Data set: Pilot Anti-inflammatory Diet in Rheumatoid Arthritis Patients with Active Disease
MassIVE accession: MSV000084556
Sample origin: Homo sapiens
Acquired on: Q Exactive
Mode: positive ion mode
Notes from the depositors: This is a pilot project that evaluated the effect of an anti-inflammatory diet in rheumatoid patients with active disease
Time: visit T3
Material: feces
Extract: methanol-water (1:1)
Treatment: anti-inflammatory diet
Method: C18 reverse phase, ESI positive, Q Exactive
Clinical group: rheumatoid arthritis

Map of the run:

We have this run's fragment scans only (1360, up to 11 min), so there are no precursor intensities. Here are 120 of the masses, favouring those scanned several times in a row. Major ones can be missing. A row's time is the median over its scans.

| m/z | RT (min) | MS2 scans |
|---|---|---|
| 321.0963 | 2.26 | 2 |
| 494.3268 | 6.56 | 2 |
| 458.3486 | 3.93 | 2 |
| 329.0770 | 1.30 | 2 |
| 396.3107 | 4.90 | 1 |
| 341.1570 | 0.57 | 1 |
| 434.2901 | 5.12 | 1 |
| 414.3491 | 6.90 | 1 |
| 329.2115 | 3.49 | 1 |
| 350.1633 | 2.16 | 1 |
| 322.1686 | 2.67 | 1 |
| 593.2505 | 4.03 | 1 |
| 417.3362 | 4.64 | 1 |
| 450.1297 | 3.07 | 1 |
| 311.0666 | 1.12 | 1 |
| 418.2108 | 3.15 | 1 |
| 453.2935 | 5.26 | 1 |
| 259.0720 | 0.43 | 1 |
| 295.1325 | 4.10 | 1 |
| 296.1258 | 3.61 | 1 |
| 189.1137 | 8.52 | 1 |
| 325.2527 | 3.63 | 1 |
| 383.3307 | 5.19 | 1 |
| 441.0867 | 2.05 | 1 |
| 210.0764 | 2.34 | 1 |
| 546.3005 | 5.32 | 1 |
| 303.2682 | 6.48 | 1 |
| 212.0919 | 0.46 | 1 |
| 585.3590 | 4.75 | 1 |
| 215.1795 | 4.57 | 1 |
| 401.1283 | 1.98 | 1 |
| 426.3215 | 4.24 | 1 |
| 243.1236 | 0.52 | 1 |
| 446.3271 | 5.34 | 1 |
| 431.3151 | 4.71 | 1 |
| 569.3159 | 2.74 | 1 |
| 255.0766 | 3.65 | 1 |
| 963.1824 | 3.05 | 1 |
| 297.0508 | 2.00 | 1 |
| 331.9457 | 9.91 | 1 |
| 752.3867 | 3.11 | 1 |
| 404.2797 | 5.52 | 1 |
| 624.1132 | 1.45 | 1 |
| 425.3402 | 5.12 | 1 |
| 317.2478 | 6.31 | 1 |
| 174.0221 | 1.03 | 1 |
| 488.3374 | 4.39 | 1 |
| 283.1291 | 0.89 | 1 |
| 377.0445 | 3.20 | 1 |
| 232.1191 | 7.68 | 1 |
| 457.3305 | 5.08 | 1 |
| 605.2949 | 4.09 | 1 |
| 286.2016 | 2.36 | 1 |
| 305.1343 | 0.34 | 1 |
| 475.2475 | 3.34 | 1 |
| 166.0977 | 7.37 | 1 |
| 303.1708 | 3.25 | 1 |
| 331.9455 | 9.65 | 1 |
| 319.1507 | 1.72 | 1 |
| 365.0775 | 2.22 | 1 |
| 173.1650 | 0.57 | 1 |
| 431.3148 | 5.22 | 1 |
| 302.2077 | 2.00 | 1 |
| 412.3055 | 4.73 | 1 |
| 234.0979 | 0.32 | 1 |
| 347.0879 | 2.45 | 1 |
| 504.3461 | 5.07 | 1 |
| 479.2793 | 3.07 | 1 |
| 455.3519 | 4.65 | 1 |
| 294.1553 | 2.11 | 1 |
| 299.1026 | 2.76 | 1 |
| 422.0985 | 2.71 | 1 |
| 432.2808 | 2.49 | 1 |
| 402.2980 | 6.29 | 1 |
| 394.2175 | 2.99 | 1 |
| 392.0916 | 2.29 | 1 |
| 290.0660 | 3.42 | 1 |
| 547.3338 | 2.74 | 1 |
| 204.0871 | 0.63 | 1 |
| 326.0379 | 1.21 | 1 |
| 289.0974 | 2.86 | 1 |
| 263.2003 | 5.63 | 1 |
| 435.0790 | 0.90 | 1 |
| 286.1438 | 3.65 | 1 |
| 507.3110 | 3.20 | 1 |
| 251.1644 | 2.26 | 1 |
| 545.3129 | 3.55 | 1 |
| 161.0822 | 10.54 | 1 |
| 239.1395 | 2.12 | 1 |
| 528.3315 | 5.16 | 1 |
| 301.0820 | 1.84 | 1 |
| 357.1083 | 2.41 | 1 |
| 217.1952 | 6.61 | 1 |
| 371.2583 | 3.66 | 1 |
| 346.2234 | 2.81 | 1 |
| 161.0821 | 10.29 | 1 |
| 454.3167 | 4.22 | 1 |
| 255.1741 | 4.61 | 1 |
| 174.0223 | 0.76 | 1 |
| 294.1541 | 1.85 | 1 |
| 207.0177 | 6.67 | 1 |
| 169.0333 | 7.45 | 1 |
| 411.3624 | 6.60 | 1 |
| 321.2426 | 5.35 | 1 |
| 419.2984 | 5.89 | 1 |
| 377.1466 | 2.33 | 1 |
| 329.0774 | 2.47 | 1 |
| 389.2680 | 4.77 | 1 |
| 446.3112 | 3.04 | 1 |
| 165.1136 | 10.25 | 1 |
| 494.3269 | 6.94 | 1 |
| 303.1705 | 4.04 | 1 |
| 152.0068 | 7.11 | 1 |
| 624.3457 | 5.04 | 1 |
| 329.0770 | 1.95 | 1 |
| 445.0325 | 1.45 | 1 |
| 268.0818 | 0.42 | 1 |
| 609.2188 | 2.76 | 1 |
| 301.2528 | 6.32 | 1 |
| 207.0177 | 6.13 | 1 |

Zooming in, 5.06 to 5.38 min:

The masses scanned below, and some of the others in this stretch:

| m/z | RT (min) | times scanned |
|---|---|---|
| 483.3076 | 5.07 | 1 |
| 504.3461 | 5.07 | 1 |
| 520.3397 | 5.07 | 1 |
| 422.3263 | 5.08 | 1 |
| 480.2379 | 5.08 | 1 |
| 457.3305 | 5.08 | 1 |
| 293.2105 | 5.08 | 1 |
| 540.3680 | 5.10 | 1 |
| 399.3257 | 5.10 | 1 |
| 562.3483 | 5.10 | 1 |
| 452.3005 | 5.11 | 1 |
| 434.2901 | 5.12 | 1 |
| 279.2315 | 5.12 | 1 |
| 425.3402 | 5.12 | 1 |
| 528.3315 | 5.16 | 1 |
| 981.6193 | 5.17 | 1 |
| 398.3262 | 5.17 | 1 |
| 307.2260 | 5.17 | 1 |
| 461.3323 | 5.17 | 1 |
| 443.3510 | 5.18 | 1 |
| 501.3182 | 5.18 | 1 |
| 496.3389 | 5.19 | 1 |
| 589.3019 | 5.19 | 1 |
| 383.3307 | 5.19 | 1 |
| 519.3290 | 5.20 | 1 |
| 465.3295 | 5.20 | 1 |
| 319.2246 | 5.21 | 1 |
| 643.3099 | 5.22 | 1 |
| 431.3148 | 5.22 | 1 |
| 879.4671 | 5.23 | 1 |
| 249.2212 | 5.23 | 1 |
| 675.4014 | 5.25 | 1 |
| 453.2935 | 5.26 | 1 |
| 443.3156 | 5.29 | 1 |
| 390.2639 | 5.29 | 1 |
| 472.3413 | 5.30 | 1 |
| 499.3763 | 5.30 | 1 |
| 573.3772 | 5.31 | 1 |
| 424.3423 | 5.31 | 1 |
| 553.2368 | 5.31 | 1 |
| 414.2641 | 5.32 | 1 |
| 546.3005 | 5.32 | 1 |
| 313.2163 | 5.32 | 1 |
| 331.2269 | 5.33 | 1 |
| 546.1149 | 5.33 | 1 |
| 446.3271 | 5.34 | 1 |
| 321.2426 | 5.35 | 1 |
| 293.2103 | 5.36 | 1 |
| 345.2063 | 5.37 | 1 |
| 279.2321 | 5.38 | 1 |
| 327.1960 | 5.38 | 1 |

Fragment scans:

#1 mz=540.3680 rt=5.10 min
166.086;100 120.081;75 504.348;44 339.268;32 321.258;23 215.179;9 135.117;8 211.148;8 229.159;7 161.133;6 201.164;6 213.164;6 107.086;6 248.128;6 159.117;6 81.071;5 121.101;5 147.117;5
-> Neutral formula C33H49NO5 ([M+H]+); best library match Phe-DCA, SMILES CC(CCC(=O)NC(Cc1ccccc1)C(=O)O)C1CCC2C3CCC4CC(O)CCC4(C)C3CC(O)C12C. Ambiguous: Phenylalanine conjugated chenodeoxycholic acid (CC(CCC(=O)NC(Cc1ccccc1)C(=O)O)C1CCC2C3C(O)CC4CC(O)CCC4(C)C3CCC12C) fits too.
Peak formulas, by exact mass:
81.071: C6H9+
107.086: C8H11+
120.081: C8H10N+
121.101: C9H13+
135.117: C10H15+
147.117: C11H15+
159.117: C12H15+
161.133: C12H17+
166.086: C9H12NO2+
201.164: C15H21+
211.148: C16H19+
213.164: C16H21+
215.179: C16H23+
229.159: C16H21O+
248.128: C14H18NO3+
321.258: C24H33+
339.268: C24H35O+
504.348: C33H46NO3+ loss of 2 H2O

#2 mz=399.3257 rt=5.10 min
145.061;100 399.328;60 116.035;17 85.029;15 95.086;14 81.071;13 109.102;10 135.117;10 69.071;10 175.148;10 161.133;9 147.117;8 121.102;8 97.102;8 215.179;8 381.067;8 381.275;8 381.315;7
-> Ion formula C27H43O2+; adduct and structure open.

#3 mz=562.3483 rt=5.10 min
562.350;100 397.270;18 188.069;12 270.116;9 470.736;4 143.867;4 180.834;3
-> Comes out with scan 1, and the two masses fit one molecule, C33H49NO5, as [M+H]+ there and [M+Na]+ here. So this ion is probably C33H49NNaO5+.

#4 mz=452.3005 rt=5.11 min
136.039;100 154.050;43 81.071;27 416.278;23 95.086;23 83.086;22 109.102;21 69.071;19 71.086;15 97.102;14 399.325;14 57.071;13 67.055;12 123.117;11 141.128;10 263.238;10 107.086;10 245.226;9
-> Likely formula C25H41NO6 ([M+H]+, ion C25H42NO6+). Estimated probability 0.98. Likely class: Benzene and substituted derivatives.
Peak formulas, by exact mass:
57.071: C4H9+
67.055: C5H7+
69.071: C5H9+
71.086: C5H11+
81.071: C6H9+
83.086: C6H11+
95.086: C7H11+
97.102: C7H13+
107.086: C8H11+
109.102: C8H13+
123.117: C9H15+
136.039: C7H6NO2+
141.128: C9H17O+
154.050: C7H8NO3+
245.226: C18H29+
263.238: C18H31O+
Structure candidates for C25H41NO6 [M+H]+, most likely first:
CCCCCCCCC(O)C(O)CCCCCCCC(=O)Nc1ccc(O)c(C(=O)O)c1 (in silico), p=0.17
not listed, p=0.83

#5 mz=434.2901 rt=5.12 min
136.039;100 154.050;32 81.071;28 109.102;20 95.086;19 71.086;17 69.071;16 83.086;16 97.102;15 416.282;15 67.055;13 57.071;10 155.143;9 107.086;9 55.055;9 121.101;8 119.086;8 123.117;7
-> Comes out with scan 4, and together they fit one molecule, C25H41NO6, as [M+H]+ there and [M+H-H2O]+ here. The ion is then C25H40NO5+.
Peak formulas, by exact mass:
55.055: C4H7+
57.071: C4H9+
67.055: C5H7+
69.071: C5H9+
71.086: C5H11+
81.071: C6H9+
83.086: C6H11+
95.086: C7H11+
97.102: C7H13+
107.086: C8H11+
109.102: C8H13+
119.086: C9H11+
121.101: C9H13+
123.117: C9H15+
136.039: C7H6NO2+
154.050: C7H8NO3+
155.143: C10H19O+
416.282: C25H38NO4+ loss of H2O

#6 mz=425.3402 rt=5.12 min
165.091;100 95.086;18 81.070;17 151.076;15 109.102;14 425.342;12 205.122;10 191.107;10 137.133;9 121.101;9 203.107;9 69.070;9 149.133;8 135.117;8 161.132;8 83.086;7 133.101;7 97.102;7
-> [M+H]+ of C29H44O2; best candidate, uncertain: alpha-Tocotrienol, CC(C)=CCCC(C)=CCCC(C)=CCCC1(C)CCc2c(C)c(O)c(C)c(C)c2O1. Estimated probability 0.64.
Peak formulas, by exact mass:
69.070: C5H9+
81.070: C6H9+
83.086: C6H11+
95.086: C7H11+
97.102: C7H13+
109.102: C8H13+
121.101: C9H13+
133.101: C10H13+
135.117: C10H15+
137.133: C10H17+
149.133: C11H17+
151.076: C9H11O2+
161.132: C12H17+
165.091: C10H13O2+
191.107: C12H15O2+
203.107: C13H15O2+
205.122: C13H17O2+
425.342: precursor
Structure candidates for C29H44O2 [M+H]+, most likely first:
alpha-Tocotrienol, CC(C)=CCCC(C)=CCCC(C)=CCCC1(C)CCc2c(C)c(O)c(C)c(C)c2O1, p=0.64
C=CC(=C(C)CCC=C(C)CCCC(C)C)C1(C)CCc2c(C)c(O)c(C)c(C)c2O1, p=0.03
not listed, p=0.33

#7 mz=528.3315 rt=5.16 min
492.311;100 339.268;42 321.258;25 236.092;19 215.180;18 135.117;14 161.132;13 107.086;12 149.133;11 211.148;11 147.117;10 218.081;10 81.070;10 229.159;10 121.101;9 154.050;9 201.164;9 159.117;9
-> Likely formula C31H45NO6 ([M+H]+, ion C31H46NO6+). Estimated probability 0.89. Likely class: Steroids and steroid derivatives.
Peak formulas, by exact mass:
81.070: C6H9+
107.086: C8H11+
121.101: C9H13+
135.117: C10H15+
147.117: C11H15+
149.133: C11H17+
154.050: C7H8NO3+
159.117: C12H15+
161.132: C12H17+
201.164: C15H21+
211.148: C16H19+
215.180: C16H23+
218.081: C12H12NO3+
229.159: C16H21O+
236.092: C12H14NO4+
321.258: C24H33+
339.268: C24H35O+
492.311: C31H42NO4+ loss of 2 H2O
Structure candidates for C31H45NO6 [M+H]+, most likely first:
CC(CCC(=O)Nc1ccc(O)c(C(=O)O)c1)C1CCC2C3CCC4CC(O)CCC4(C)C3CC(O)C12C (in silico), p=0.15
CC(CCC(=O)Nc1ccc(O)c(C(=O)O)c1)C1CCC2C3C(O)CC4CC(O)CCC4(C)C3CCC12C, p=0.06
not listed, p=0.79

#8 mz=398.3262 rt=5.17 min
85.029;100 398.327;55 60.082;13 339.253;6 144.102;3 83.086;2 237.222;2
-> Ion formula C23H44NO4+; adduct and structure open. Estimated probability 1.00. Likely class: Fatty Acyls.
Peak formulas, by exact mass:
60.082: C3H10N+
85.029: C4H5O2+
339.253: C20H35O4+ loss of C3H9N
398.327: precursor

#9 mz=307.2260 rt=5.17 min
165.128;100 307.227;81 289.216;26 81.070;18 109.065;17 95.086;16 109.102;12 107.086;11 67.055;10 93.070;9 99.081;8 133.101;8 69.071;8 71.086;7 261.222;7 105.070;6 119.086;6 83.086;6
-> Ion formula C19H31O3+; adduct and structure open. Estimated probability 1.00.
Peak formulas, by exact mass:
67.055: C5H7+
69.071: C5H9+
71.086: C5H11+
81.070: C6H9+
83.086: C6H11+
93.070: C7H9+
95.086: C7H11+
99.081: C6H11O+
105.070: C8H9+
107.086: C8H11+
109.065: C7H9O+
109.102: C8H13+
119.086: C9H11+
133.101: C10H13+
165.128: C11H17O+
261.222: C18H29O+ loss of CH2O2
289.216: C19H29O2+ loss of H2O
307.227: precursor
Structure candidates for C19H30O3 [M+H]+, most likely first:
9-(3-methyl-5-pentylfuran-2-yl)non-8-enoic acid, CCCCCc1cc(C)c(C=CCCCCCCC(=O)O)o1, p=0.17
not listed, p=0.83

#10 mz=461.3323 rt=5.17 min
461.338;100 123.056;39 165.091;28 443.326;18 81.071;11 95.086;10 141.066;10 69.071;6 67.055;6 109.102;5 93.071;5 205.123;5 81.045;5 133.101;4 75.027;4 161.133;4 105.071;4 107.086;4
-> Fragments with one fitting formula: 161.133 C12H17+, 141.066 C6H9N2O2+, 133.101 C10H13+, 123.056 C6H7N2O+, 109.102 C8H13+, 107.086 C8H11+, 105.071 C8H9+, 95.086 C7H11+, 93.071 C7H9+, 81.071 C6H9+, 81.045 C4H5N2+, 69.071 C5H9+, 67.055 C5H7+.

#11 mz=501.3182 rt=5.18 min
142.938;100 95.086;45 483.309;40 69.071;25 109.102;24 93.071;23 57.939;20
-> Tentative composition C28H46NaO6+. Estimated probability 0.68.
Peak formulas, by exact mass:
69.071: C5H9+
93.071: C7H9+
95.086: C7H11+
109.102: C8H13+
483.309: C28H44NaO5+ loss of H2O

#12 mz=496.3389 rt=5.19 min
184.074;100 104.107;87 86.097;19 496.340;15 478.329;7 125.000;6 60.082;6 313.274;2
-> [M+H]+ of LPC 16:0, C24H50NO7P (rule-based lipid annotation). Branching and the place of the chain on the backbone are not determined.
Peak formulas, by exact mass:
60.082: C3H10N+
86.097: C5H12N+
104.107: C5H14NO+
125.000: C2H6O4P+
184.074: C5H15NO4P+
478.329: C24H49NO6P+ loss of H2O
496.340: precursor

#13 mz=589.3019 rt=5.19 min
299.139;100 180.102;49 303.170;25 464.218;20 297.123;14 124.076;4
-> Tentatively C=CC1=C(C)C(Cc2[nH]c(Cc3[nH]c(C=C4NC(=O)C(C)=C4CC)c(C)c3CCC(=O)O)c(CCC(=O)O)c2C)NC1=O or a related isomer (C33H40N4O6, [M+H]+). Estimated probability 0.51. Likely class: Tetrapyrroles and derivatives.
Peak formulas, by exact mass:
124.076: C7H10NO+
180.102: C10H14NO2+
297.123: C17H17N2O3+
299.139: C17H19N2O3+
303.170: C17H23N2O3+
464.218: C26H30N3O5+

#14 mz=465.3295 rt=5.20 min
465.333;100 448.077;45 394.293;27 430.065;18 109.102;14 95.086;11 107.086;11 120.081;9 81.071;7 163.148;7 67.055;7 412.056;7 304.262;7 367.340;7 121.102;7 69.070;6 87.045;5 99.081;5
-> Fragments with one fitting formula: 163.148 C12H19+, 121.102 C9H13+, 120.081 C8H10N+, 109.102 C8H13+, 107.086 C8H11+, 99.081 C6H11O+, 95.086 C7H11+, 87.045 C4H7O2+, 81.071 C6H9+, 69.070 C5H9+.

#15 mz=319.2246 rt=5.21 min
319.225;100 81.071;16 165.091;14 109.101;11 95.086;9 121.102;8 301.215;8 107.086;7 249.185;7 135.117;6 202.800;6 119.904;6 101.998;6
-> Tentative composition C18H32NaO3+. This ion alone may not settle the call. Estimated probability 0.57.
Peak formulas, by exact mass:
81.071: C6H9+
95.086: C7H11+
107.086: C8H11+
109.101: C8H13+
121.102: C9H13+
135.117: C10H15+
165.091: C10H13O2+
249.185: C16H25O2+
301.215: C18H30NaO2+ loss of H2O
319.225: precursor

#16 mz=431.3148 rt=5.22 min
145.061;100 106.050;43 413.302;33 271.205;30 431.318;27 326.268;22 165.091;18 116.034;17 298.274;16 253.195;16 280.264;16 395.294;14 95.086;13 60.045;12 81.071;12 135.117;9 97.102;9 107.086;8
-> Tentative composition C27H43O4+. A better scan would help confirm this. Much of the strong signal is not assigned to this ion.

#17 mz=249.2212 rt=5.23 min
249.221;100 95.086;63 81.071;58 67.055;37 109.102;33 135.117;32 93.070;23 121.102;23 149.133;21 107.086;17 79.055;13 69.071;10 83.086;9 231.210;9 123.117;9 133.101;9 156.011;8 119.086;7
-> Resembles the [M+H-H2O]+ spectrum of FA 18:2 (m/z 263.2369); the precursor differs by -CH2. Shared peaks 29, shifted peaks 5. That gives C17H29O+. Treat the relationship as a lead only.
Peak formulas, by exact mass:
67.055: C5H7+
69.071: C5H9+
79.055: C6H7+
81.071: C6H9+
83.086: C6H11+
93.070: C7H9+
95.086: C7H11+
107.086: C8H11+
109.102: C8H13+
119.086: C9H11+
121.102: C9H13+
123.117: C9H15+
133.101: C10H13+
135.117: C10H15+
149.133: C11H17+
249.221: precursor

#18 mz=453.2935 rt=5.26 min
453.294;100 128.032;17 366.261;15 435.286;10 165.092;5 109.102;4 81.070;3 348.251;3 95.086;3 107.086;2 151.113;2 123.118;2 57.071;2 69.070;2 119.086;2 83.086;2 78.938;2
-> Likely formula C22H42N2O6 ([M+Na]+, ion C22H42N2NaO6+). A better scan would help confirm this. Estimated probability 0.93.
Peak formulas, by exact mass:
57.071: C4H9+
69.070: C5H9+
81.070: C6H9+
83.086: C6H11+
95.086: C7H11+
107.086: C8H11+
109.102: C8H13+
119.086: C9H11+
123.118: C9H15+
128.032: C3H7NNaO3+
151.113: C10H15O+
165.092: C10H13O2+
348.251: C19H35NNaO3+
366.261: C19H37NNaO4+ loss of C3H5NO2
453.294: precursor

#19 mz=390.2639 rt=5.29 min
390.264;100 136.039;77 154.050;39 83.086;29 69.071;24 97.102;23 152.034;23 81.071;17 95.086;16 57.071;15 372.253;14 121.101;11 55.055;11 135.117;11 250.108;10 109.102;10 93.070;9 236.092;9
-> Likely formula C23H35NO4 ([M+H]+, ion C23H36NO4+). Estimated probability 0.92. Likely class: Benzene and substituted derivatives.
Peak formulas, by exact mass:
55.055: C4H7+
57.071: C4H9+
69.071: C5H9+
81.071: C6H9+
83.086: C6H11+
93.070: C7H9+
95.086: C7H11+
97.102: C7H13+
109.102: C8H13+
121.101: C9H13+
135.117: C10H15+
136.039: C7H6NO2+
152.034: C7H6NO3+
154.050: C7H8NO3+
236.092: C12H14NO4+
250.108: C13H16NO4+
372.253: C23H34NO3+ loss of H2O
390.264: precursor

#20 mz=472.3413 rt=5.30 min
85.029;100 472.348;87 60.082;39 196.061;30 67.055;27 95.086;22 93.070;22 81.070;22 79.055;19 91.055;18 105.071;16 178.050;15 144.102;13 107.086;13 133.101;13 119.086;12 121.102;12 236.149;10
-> Fragments with one fitting formula: 144.102 C7H14NO2+, 133.101 C10H13+, 121.102 C9H13+, 119.086 C9H11+, 107.086 C8H11+, 105.071 C8H9+, 95.086 C7H11+, 93.070 C7H9+, 91.055 C7H7+, 85.029 C4H5O2+, 81.070 C6H9+, 79.055 C6H7+, 67.055 C5H7+.

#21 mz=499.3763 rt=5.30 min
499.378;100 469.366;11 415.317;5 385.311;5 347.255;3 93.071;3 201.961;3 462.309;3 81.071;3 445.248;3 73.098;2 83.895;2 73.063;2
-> Tentative composition C30H52NaO4+. Estimated probability 0.71.
Peak formulas, by exact mass:
81.071: C6H9+
93.071: C7H9+
347.255: C20H36NaO3+
385.311: C26H41O2+
469.366: C29H50NaO3+ loss of CH2O
499.378: precursor

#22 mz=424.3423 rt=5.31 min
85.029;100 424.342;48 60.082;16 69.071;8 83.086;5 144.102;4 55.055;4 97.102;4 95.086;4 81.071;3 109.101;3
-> Ion formula C25H46NO4+; adduct and structure open. Estimated probability 1.00.
Peak formulas, by exact mass:
60.082: C3H10N+
69.071: C5H9+
83.086: C6H11+
85.029: C4H5O2+
424.342: precursor

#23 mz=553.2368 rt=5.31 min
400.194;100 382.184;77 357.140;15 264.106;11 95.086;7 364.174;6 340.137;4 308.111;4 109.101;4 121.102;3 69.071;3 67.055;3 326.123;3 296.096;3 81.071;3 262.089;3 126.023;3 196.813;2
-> Fragments with one fitting formula: 95.086 C7H11+. Candidate ion formulas, none certain: C30H37N2O6S+ 0.14.

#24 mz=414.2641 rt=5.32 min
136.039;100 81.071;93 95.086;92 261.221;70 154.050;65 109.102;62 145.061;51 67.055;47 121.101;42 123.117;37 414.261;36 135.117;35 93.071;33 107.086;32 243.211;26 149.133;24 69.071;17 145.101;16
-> Tentatively the lipid FA 18:3 amide of 5-aminosalicylic acid (C25H35NO4, [M+H]+). Estimated probability 0.52.
Peak formulas, by exact mass:
67.055: C5H7+
69.071: C5H9+
81.071: C6H9+
93.071: C7H9+
95.086: C7H11+
107.086: C8H11+
109.102: C8H13+
121.101: C9H13+
123.117: C9H15+
135.117: C10H15+
136.039: C7H6NO2+
145.101: C11H13+
149.133: C11H17+
154.050: C7H8NO3+
243.211: C18H27+
261.221: C18H29O+
414.261: precursor

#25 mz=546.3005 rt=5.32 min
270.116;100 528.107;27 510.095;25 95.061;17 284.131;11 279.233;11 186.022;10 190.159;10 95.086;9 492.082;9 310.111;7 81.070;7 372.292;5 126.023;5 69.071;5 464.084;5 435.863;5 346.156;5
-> Fragments with one fitting formula: 95.086 C7H11+, 95.061 C5H7N2+, 81.070 C6H9+.

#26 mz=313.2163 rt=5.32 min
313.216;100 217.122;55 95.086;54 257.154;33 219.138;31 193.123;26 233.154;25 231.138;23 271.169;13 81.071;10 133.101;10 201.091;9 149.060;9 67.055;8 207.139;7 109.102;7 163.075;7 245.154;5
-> Ion formula C21H29O2+; adduct and structure open. Estimated probability 1.00.
Peak formulas, by exact mass:
67.055: C5H7+
81.071: C6H9+
95.086: C7H11+
109.102: C8H13+
133.101: C10H13+
149.060: C9H9O2+
163.075: C10H11O2+
193.123: C12H17O2+
201.091: C13H13O2+
207.139: C13H19O2+
217.122: C14H17O2+ loss of C7H12
219.138: C14H19O2+ loss of C7H10
231.138: C15H19O2+ loss of C6H10
233.154: C15H21O2+ loss of C6H8
245.154: C16H21O2+ loss of C5H8
257.154: C17H21O2+ loss of C4H8
271.169: C18H23O2+ loss of C3H6
313.216: precursor

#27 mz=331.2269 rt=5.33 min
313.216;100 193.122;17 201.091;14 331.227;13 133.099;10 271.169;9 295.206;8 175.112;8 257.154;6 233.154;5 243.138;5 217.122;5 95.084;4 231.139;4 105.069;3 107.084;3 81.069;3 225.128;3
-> Tentatively 11-Hydroxy-THC, CCCCCc1cc(O)c2c(c1)OC(C)(C)C1CCC(CO)=CC21 or a related isomer (C21H30O3, [M+H]+). Estimated probability 0.69.
Peak formulas, by exact mass:
175.112: C12H15O+
193.122: C12H17O2+
201.091: C13H13O2+
217.122: C14H17O2+
233.154: C15H21O2+ loss of C6H10O
243.138: C16H19O2+ loss of C5H12O
257.154: C17H21O2+ loss of C4H10O
271.169: C18H23O2+ loss of C3H8O
295.206: C21H27O+ loss of 2 H2O
313.216: C21H29O2+ loss of H2O
331.227: precursor
Structure candidates for C21H30O3 [M+H]+, most likely first:
11-Hydroxy-THC, CCCCCc1cc(O)c2c(c1)OC(C)(C)C1CCC(CO)=CC21, p=0.37
7-Hydroxycannabidiol, C=C(C)C1CCC(CO)=CC1c1c(O)cc(CCCCC)cc1O, p=0.18
8-Hydroxy-delta-9-THC, CCCCCc1cc(O)c2c(c1)OC(C)(C)C1CC(O)C(C)=CC21, p=0.11
6beta-hydroxycannabidiol, C=C(C)C1CC(O)C(C)=CC1c1c(O)cc(CCCCC)cc1O, p=0.09
CCCCCc1cc(O)c2c(c1)OC(C)(C)C1CC=C(C)C(O)C21, p=0.04
not listed, p=0.21

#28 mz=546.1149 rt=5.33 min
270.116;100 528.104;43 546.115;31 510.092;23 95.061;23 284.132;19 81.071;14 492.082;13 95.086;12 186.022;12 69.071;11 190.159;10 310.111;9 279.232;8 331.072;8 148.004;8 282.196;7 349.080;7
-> Neutral losses: H2O to 528.104. Fragments with one fitting formula: 95.086 C7H11+, 95.061 C5H7N2+, 81.071 C6H9+, 69.071 C5H9+.

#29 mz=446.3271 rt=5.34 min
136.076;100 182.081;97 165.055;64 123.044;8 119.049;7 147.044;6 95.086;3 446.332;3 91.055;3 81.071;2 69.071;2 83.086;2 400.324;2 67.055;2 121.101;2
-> Ion formula C27H44NO4+; adduct and structure open. Estimated probability 1.00. Likely class: Carboxylic acids and derivatives.
Peak formulas, by exact mass:
119.049: C8H7O+
123.044: C7H7O2+
136.076: C8H10NO+
147.044: C9H7O2+
165.055: C9H9O3+
182.081: C9H12NO3+
446.332: precursor

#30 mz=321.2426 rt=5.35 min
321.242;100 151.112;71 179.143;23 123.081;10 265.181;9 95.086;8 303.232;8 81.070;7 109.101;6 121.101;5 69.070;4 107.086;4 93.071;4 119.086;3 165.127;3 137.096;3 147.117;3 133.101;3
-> Ion formula C20H33O3+; adduct and structure open. Estimated probability 1.00.
Peak formulas, by exact mass:
69.070: C5H9+
81.070: C6H9+
93.071: C7H9+
95.086: C7H11+
107.086: C8H11+
109.101: C8H13+
119.086: C9H11+
121.101: C9H13+
123.081: C8H11O+
133.101: C10H13+
137.096: C9H13O+
147.117: C11H15+
151.112: C10H15O+
165.127: C11H17O+
179.143: C12H19O+
265.181: C16H25O3+ loss of C4H8
303.232: C20H31O2+ loss of H2O
321.242: precursor

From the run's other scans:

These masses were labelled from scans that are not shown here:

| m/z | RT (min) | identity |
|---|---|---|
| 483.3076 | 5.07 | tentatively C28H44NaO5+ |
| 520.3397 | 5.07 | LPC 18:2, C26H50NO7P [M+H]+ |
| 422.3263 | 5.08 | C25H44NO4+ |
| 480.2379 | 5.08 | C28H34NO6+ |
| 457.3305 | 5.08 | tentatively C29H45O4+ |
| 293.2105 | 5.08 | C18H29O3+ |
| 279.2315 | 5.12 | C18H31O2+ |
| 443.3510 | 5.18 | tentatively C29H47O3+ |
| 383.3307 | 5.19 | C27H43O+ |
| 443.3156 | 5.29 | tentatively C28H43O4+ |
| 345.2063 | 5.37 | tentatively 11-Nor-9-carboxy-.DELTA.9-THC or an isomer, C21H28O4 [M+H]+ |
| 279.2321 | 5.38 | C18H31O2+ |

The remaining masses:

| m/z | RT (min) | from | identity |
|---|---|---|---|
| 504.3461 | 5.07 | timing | probably [M+H-2H2O]+ of the molecule that gives 540.3680 (putatively Phe-DCA or an isomer) |
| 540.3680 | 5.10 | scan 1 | putatively Phe-DCA or an isomer, C33H49NO5 [M+H]+ |
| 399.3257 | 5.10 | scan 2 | probably C27H43O2+ |
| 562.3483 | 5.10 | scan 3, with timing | probably [M+Na]+ of the molecule that gives 540.3680 (putatively Phe-DCA or an isomer) |
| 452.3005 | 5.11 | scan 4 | probably C25H41NO6 [M+H]+ |
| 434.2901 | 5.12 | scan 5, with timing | probably [M+H-H2O]+ of the molecule that gives 452.3005 (C25H41NO6) |
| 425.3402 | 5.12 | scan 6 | tentatively alpha-Tocotrienol, C29H44O2 [M+H]+ |
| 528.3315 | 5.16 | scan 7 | probably C31H45NO6 [M+H]+ |
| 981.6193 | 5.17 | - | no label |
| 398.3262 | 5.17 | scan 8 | C23H44NO4+ |
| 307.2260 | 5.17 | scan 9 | C19H31O3+ |
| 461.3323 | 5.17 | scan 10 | no label |
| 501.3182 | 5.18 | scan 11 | tentatively C28H46NaO6+ |
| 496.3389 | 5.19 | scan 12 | LPC 16:0, C24H50NO7P [M+H]+ |
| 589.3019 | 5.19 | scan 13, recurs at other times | tentatively C=CC1=C(C)C(Cc2[nH]c(Cc3[nH]c(C=C4NC(=O)C(C)=C4CC)c(C)c3CCC(=O)O)c(CCC(=O)O)c2C)NC1=O or an isomer, C33H40N4O6 [M+H]+ (perhaps background, or a peak's tail) |
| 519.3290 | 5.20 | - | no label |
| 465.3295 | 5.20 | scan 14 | no label |
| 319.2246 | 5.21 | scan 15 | tentatively C18H32NaO3+ |
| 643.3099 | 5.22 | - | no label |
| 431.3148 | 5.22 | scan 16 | tentatively C27H43O4+ (the spectrum may be mixed) |
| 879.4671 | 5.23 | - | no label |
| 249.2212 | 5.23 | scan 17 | C17H29O+ |
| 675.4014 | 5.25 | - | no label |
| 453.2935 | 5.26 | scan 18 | probably C22H42N2O6 [M+Na]+ |
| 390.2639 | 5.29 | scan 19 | probably C23H35NO4 [M+H]+ |
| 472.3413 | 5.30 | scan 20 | no label |
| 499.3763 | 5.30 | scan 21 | tentatively C30H52NaO4+ |
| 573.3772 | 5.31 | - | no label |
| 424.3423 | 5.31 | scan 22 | C25H46NO4+ |
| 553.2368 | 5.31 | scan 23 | no label |
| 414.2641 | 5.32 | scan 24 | tentatively FA 18:3 amide of 5-aminosalicylic acid, C25H35NO4 [M+H]+ |
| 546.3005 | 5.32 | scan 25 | no label |
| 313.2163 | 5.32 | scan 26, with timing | probably [M+H-H2O]+ of the molecule that gives 331.2269 (tentatively 11-Hydroxy-THC or an isomer) |
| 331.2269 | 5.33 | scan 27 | tentatively 11-Hydroxy-THC or an isomer, C21H30O3 [M+H]+ |
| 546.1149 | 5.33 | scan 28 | no label |
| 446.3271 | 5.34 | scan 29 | C27H44NO4+ |
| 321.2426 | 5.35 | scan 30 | C20H33O3+ |
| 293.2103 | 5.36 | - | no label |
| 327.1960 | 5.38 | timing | probably [M+H-H2O]+ of the molecule that gives 345.2063 (tentatively 11-Nor-9-carboxy-.DELTA.9-THC or an isomer) |

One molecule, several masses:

- At 5.10 min, 3 masses probably come from one molecule, putatively Phe-DCA or an isomer (C33H49NO5): 540.3680 [M+H]+, 562.3483 [M+Na]+ and 504.3461 [M+H-2H2O]+.
- At 5.11 min, 2 masses probably come from one molecule, C25H41NO6: 452.3005 [M+H]+ and 434.2901 [M+H-H2O]+.
- At 5.33 min, 2 masses probably come from one molecule, tentatively 11-Hydroxy-THC or an isomer (C21H30O3): 331.2269 [M+H]+ and 313.2163 [M+H-H2O]+.
- At 5.37 min, 2 masses probably come from one molecule, tentatively 11-Nor-9-carboxy-.DELTA.9-THC or an isomer (C21H28O4): 345.2063 [M+H]+ and 327.1960 [M+H-H2O]+.